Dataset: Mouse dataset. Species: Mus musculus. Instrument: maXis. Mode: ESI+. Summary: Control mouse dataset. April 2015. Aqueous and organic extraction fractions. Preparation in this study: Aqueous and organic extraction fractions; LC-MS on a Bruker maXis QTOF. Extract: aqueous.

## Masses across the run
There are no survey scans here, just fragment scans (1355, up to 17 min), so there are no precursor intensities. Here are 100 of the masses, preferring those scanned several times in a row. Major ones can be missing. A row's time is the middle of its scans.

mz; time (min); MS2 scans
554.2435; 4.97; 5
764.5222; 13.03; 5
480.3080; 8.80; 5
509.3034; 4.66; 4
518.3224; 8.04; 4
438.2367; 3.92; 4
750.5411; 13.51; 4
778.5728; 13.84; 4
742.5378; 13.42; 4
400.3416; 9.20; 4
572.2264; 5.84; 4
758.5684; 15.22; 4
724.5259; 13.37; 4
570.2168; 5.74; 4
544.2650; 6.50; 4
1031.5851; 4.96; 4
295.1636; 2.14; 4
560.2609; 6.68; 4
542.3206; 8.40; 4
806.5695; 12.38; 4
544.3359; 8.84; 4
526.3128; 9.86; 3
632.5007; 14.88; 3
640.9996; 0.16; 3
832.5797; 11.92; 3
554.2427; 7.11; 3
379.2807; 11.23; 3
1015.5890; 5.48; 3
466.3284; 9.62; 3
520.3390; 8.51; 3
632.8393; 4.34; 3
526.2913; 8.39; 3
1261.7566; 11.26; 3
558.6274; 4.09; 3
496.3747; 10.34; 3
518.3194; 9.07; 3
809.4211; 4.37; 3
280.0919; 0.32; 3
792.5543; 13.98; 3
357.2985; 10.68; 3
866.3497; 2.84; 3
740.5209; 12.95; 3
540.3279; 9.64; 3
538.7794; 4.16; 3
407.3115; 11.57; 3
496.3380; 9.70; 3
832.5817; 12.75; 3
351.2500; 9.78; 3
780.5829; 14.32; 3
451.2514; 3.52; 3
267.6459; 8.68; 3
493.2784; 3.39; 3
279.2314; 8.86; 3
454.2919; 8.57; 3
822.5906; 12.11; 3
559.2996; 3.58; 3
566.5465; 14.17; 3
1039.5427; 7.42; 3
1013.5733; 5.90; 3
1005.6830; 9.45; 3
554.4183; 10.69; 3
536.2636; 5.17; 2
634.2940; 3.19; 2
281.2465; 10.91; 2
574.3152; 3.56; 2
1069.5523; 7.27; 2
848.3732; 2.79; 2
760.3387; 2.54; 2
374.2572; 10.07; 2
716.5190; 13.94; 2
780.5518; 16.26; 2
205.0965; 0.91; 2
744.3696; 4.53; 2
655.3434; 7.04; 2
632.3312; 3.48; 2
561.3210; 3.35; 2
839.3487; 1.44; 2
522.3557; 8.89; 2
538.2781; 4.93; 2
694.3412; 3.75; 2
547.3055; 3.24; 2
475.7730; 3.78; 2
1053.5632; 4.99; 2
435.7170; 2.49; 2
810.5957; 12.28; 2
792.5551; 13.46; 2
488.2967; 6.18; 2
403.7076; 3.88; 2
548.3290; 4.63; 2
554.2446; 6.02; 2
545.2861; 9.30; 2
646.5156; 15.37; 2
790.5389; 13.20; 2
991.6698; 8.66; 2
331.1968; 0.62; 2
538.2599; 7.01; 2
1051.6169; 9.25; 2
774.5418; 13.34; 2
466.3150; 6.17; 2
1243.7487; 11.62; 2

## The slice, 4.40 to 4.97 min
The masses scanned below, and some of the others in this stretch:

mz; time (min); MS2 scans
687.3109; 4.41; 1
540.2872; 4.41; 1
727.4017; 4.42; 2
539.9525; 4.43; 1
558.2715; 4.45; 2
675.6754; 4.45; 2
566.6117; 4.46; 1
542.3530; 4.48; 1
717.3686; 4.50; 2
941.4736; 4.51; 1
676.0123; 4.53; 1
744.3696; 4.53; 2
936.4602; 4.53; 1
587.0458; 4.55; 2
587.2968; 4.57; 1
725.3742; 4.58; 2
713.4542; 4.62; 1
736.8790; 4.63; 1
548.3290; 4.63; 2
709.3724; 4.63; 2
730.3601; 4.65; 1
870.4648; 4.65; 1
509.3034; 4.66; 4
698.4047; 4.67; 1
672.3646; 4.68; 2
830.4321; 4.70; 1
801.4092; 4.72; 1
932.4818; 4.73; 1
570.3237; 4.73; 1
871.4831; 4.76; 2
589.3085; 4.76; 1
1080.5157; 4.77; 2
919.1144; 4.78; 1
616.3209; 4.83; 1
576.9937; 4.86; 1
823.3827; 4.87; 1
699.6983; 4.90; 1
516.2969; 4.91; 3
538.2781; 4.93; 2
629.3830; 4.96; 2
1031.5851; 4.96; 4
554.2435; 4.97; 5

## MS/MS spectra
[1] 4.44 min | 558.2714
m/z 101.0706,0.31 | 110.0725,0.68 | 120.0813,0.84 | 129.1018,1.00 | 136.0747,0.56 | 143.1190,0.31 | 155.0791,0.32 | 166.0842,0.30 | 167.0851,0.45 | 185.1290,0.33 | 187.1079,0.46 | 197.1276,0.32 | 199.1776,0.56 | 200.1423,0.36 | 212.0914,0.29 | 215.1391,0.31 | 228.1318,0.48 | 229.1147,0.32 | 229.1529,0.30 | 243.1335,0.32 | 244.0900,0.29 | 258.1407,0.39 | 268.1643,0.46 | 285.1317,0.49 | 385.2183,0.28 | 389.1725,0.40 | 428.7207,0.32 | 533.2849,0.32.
Low-mass fragments fit 120.0813 C8H10N+, 101.0706 C4H9N2O+. Possible markers: 120.0813 (phenylalanine immonium).

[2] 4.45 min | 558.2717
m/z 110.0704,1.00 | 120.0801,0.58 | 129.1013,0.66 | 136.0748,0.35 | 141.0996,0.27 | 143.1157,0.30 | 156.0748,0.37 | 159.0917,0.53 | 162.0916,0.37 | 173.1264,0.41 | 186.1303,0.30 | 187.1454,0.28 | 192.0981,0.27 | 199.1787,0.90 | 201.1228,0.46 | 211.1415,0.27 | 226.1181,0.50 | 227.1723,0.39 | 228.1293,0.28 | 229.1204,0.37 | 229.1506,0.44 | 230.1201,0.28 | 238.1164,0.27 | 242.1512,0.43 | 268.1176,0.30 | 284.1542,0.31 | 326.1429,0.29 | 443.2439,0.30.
Low-mass fragments fit 120.0801 C8H10N+. Possible markers: 120.0801 (phenylalanine immonium).

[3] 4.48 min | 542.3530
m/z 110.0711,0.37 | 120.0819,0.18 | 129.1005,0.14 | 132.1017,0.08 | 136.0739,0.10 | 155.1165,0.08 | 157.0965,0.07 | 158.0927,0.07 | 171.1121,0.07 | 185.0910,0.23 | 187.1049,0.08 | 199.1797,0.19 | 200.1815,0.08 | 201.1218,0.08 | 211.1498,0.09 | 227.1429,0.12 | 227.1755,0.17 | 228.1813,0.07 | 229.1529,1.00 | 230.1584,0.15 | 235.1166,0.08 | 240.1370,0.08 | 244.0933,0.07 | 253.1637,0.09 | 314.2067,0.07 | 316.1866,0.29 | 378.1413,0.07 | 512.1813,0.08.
Ion formula probably C26H48N5O7+.
Assigned peaks:
- 314.2067 C15H28N3O4+
- 240.1370 C16H18NO+
- 229.1529 C11H21N2O3+
- 227.1755 C12H23N2O2+
- 227.1429 C16H19O+
- 201.1218 C9H17N2O3+
- 199.1797 C11H23N2O+
- 185.0910 C8H13N2O3+
- 171.1121 C8H15N2O2+
- 158.0927 C6H12N3O2+
- 157.0965 C7H13N2O2+
- 155.1165 C8H15N2O+
- 132.1017 C6H14NO2+
- 110.0711 C5H8N3+

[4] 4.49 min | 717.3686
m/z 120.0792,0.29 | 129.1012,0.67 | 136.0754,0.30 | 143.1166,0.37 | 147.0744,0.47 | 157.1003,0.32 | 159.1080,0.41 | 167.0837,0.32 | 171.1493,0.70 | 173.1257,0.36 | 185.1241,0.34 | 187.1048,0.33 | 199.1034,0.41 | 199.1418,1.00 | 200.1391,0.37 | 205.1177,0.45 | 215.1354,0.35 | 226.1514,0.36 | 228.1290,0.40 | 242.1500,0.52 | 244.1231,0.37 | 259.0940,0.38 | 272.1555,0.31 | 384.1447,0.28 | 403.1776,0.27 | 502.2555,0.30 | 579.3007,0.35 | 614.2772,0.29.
Low-mass fragments fit 171.1493 C9H19N2O+, 157.1003 C12H13+.

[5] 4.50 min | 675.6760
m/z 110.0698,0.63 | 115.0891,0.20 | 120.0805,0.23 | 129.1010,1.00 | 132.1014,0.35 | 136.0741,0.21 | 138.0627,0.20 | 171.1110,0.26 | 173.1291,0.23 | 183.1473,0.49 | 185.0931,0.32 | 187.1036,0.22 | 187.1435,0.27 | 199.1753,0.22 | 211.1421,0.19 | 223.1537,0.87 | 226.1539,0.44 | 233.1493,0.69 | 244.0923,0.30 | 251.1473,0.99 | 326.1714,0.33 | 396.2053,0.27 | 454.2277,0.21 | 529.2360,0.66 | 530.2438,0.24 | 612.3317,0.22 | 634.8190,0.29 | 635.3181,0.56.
Low-mass fragments fit 120.0805 C8H10N+. Possible markers: 120.0805 (phenylalanine immonium).

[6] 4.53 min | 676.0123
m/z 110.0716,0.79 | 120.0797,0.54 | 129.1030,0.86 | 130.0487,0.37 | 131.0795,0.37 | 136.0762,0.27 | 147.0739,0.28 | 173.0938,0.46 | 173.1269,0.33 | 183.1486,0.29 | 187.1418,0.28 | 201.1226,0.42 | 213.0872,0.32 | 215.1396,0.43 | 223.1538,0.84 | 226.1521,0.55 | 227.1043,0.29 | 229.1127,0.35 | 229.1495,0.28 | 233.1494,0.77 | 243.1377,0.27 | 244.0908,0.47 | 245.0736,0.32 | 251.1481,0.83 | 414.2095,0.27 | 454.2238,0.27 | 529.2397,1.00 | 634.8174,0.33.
Low-mass fragments fit 136.0762 C8H10NO+, 120.0797 C8H10N+. Possible markers: 136.0762 (tyrosine immonium), 120.0797 (phenylalanine immonium).

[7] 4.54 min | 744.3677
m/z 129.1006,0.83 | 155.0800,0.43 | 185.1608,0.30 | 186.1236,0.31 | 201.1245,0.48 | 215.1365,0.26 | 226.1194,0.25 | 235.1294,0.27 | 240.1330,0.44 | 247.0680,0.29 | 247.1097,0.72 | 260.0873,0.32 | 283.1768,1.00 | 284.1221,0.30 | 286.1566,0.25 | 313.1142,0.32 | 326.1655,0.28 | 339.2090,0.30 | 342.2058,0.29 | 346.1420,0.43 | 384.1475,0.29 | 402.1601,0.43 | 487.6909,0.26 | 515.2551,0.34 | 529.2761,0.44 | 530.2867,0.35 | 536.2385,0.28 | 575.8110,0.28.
No annotation.

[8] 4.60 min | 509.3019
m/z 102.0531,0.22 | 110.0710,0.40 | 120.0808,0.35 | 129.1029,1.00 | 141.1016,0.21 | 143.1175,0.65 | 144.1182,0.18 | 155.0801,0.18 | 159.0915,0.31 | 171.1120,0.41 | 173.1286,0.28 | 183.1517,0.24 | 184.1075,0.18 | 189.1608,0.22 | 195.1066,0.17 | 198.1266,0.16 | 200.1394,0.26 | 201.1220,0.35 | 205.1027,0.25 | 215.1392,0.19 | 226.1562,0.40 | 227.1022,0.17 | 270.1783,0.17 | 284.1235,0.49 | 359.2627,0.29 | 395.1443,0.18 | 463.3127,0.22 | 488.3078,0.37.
Low-mass fragments fit 129.1029 C6H13N2O+, 120.0808 C8H10N+. Possible markers: 120.0808 (phenylalanine immonium).

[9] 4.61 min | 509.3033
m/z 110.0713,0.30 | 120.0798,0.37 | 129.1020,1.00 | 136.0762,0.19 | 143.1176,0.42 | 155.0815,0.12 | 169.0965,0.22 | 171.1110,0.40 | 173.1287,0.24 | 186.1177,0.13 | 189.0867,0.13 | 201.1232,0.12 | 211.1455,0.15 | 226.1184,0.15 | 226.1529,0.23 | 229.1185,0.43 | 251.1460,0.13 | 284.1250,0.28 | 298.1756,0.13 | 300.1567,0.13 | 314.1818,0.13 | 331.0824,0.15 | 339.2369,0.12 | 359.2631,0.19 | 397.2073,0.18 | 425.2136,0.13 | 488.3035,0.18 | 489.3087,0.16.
Low-mass fragments fit 136.0762 C8H10NO+, 120.0798 C8H10N+. Possible markers: 136.0762 (tyrosine immonium), 120.0798 (phenylalanine immonium).

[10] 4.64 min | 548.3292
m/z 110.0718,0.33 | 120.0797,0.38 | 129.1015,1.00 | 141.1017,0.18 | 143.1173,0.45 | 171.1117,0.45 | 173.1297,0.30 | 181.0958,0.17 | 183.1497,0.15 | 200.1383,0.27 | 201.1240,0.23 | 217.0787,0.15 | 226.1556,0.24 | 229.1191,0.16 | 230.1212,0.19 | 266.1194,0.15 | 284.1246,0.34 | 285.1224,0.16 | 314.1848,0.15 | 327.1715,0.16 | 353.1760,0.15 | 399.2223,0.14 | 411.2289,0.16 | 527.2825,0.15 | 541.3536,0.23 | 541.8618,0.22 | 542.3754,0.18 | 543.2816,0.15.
Low-mass fragments fit 120.0797 C8H10N+. Possible markers: 120.0797 (phenylalanine immonium).

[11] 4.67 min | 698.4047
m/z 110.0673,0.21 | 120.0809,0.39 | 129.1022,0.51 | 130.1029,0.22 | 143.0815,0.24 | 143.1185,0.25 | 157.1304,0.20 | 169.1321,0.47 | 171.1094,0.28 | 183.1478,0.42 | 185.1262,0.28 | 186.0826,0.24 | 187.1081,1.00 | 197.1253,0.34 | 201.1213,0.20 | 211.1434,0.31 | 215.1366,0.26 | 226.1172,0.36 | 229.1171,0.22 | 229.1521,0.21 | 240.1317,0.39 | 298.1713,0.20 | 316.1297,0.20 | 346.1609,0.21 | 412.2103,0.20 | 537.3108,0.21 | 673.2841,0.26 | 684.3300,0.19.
Low-mass fragments fit 143.1185 C7H15N2O+, 129.1022 C6H13N2O+, 120.0809 C8H10N+. Possible markers: 120.0809 (phenylalanine immonium).

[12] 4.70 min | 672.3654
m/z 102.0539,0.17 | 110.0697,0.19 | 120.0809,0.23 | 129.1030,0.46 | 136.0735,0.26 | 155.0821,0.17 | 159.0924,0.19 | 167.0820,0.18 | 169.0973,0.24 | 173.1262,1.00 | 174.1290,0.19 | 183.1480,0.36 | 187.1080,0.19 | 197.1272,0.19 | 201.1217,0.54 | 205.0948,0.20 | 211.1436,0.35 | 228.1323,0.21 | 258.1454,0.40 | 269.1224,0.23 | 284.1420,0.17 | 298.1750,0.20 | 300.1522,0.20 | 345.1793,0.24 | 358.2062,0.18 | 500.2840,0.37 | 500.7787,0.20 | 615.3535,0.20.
Low-mass fragments fit 120.0809 C8H10N+, 102.0539 C4H8NO2+. Possible markers: 120.0809 (phenylalanine immonium).

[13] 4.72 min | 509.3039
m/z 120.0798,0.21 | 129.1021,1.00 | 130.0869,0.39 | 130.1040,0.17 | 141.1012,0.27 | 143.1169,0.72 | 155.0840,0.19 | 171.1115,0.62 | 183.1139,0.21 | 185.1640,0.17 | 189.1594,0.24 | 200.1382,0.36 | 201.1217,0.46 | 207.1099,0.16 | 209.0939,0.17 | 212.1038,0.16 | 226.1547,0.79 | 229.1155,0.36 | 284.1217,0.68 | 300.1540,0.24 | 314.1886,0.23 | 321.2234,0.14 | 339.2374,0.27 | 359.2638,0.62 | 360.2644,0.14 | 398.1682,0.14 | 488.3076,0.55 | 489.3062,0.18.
Low-mass fragments fit 130.0869 C6H12NO2+, 120.0798 C8H10N+. Possible markers: 120.0798 (phenylalanine immonium).

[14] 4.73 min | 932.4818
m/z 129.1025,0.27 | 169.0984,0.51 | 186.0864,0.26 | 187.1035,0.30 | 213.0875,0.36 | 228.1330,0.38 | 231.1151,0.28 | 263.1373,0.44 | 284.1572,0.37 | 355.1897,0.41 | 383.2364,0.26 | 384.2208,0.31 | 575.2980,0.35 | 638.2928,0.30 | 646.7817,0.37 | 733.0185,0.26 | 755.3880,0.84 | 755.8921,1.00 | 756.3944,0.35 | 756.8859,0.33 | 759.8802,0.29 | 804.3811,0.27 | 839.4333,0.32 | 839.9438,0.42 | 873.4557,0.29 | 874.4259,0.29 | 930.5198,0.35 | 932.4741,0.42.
Low-mass fragments fit 129.1025 C6H13N2O+.

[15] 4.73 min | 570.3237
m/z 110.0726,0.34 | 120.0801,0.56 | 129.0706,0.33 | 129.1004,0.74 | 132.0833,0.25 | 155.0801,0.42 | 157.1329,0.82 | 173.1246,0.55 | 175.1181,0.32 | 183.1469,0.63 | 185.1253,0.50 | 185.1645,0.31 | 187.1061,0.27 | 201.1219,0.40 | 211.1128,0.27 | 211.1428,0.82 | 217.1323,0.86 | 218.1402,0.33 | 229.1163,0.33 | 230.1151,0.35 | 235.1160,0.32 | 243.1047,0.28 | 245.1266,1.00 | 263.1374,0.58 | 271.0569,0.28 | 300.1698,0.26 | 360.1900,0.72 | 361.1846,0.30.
Ion formula probably C25H44N7O8+. The call may need more than this one scan.
Assigned peaks:
- 360.1900 C19H26N3O4+
- 300.1698 C17H22N3O2+
- 263.1374 C14H19N2O3+
- 245.1266 C14H17N2O2+
- 235.1160 C10H19O6+
- 229.1163 C10H17N2O4+
- 217.1323 C13H17N2O+
- 211.1428 C11H19N2O2+
- 201.1219 C9H17N2O3+
- 187.1061 C8H15N2O3+
- 185.1645 C10H21N2O+
- 175.1181 C6H15N4O2+
- 157.1329 C8H17N2O+
- 155.0801 C7H11N2O2+
- 120.0801 C8H10N+
Candidates for C25H43N7O8 [M+H]+, with the chance of each:
- 0.11 CC(NC(=O)C1CCCN1C(=O)C(CC(N)=O)NC(=O)C(C)NC(=O)C(NC(=O)C(N)C(C)C)C(C)C)C(=O)O (in silico)
- 0.89 not listed

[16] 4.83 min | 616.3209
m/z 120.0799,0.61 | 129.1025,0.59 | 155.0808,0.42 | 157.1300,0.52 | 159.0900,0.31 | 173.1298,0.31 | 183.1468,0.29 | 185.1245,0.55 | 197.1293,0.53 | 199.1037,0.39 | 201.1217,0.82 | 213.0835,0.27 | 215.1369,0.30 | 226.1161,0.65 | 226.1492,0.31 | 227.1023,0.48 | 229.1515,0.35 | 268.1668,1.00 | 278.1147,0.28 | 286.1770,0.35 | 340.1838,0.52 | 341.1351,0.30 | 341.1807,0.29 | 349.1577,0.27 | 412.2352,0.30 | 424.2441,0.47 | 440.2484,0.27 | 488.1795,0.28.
Low-mass fragments fit 129.1025 C6H13N2O+, 120.0799 C8H10N+. Possible markers: 120.0799 (phenylalanine immonium).

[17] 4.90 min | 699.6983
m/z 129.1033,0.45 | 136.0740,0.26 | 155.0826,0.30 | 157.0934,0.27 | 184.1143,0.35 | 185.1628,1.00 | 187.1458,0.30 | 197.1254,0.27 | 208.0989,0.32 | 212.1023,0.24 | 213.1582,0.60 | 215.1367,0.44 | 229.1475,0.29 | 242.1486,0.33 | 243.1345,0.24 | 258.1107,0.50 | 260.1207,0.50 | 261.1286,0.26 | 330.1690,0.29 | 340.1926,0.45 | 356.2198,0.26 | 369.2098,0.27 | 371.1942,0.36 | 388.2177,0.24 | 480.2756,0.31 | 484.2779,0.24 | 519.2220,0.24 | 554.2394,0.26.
Candidate ion formulas, none certain: C43H91N2O4+, score 0.11.

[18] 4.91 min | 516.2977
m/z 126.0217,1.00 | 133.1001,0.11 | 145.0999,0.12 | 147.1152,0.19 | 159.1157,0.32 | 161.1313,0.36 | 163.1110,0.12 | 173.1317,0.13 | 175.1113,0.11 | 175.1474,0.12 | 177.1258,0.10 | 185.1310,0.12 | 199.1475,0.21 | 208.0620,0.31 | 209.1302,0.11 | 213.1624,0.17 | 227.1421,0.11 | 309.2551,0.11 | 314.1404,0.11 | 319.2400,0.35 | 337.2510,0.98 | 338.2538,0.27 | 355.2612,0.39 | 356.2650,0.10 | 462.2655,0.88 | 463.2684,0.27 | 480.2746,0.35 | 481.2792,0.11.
C26H46NO7S+; most likely C26H45NO7S as [M+H]+. No structure assigned. Likely class: Steroids and steroid derivatives.
Assigned peaks:
- 480.2746 C26H42NO5S+
- 462.2655 C26H40NO4S+
- 355.2612 C24H35O2+
- 337.2510 C24H33O+
- 319.2400 C24H31+
- 314.1404 C15H24NO4S+
- 309.2551 C23H33+
- 227.1421 C16H19O+
- 213.1624 C16H21+
- 209.1302 C16H17+
- 208.0620 C7H14NO4S+
- 199.1475 C15H19+
- 185.1310 C14H17+
- 177.1258 C12H17O+
- 175.1474 C13H19+
- 175.1113 C12H15O+
- 173.1317 C13H17+
- 163.1110 C11H15O+
- 161.1313 C12H17+
- 159.1157 C12H15+
- 147.1152 C11H15+
- 145.0999 C11H13+
- 133.1001 C10H13+
- 126.0217 C2H8NO3S+

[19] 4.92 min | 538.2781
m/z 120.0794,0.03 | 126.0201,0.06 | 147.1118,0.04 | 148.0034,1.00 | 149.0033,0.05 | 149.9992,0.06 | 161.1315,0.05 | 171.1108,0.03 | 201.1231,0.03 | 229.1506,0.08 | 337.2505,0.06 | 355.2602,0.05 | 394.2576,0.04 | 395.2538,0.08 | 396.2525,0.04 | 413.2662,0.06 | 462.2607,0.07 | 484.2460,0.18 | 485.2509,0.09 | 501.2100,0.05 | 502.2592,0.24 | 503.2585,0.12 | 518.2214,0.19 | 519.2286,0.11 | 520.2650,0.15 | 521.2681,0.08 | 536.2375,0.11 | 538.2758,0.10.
The ion is C26H45NNaO7S+. Likely class: Steroids and steroid derivatives.
Assigned peaks:
- 538.2758 precursor
- 520.2650 C26H43NNaO6S+
- 485.2509 C23H42NaO7S+
- 462.2607 C24H41NNaO4S+
- 161.1315 C12H17+
- 149.0033 C6H6NaOS+

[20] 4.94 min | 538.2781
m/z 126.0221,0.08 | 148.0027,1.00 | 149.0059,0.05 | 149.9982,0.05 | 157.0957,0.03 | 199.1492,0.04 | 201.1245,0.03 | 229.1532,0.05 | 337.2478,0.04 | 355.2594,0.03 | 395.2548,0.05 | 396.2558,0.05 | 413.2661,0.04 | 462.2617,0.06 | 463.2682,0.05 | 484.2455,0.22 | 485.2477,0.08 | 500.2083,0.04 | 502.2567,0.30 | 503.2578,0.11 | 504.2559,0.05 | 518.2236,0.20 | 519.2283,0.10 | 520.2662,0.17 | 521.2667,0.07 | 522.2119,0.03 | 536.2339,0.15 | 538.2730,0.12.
The ion is C26H45NNaO7S+. Likely class: Steroids and steroid derivatives.
Assigned peaks:
- 538.2730 precursor
- 520.2662 C26H43NNaO6S+
- 462.2617 C24H41NNaO4S+
- 396.2558 C22H38NO3S+
- 337.2478 C22H34NaO+
- 149.9982 C5H5NNaOS+
- 126.0221 C2H8NO3S+

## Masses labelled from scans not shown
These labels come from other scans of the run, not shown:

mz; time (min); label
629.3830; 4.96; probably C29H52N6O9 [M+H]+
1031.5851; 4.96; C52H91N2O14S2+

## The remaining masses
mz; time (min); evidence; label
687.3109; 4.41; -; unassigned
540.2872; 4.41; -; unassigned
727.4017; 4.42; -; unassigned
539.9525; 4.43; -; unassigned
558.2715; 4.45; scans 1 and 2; unassigned
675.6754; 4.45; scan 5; unassigned
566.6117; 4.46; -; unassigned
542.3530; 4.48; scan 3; tentatively C26H48N5O7+
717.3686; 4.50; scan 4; unassigned
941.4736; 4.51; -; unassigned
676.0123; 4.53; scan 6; unassigned
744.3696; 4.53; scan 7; unassigned
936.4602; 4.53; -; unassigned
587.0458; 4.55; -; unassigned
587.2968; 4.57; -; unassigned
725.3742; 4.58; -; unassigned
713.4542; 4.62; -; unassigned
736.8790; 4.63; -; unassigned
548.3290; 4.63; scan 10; unassigned
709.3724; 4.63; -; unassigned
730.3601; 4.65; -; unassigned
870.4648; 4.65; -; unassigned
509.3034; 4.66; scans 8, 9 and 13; unassigned
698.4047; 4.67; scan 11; unassigned
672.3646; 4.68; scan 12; unassigned
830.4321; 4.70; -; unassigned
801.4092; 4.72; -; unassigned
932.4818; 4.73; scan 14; unassigned
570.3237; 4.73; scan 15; tentatively C25H44N7O8+
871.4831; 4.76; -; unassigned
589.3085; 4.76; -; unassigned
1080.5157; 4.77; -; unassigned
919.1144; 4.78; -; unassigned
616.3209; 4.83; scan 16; unassigned
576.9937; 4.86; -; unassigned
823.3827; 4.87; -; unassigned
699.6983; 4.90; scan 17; unassigned
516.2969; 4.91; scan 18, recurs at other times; probably C26H45NO7S [M+H]+ (perhaps background, or a peak's tail)
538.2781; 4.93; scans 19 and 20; C26H45NNaO7S+
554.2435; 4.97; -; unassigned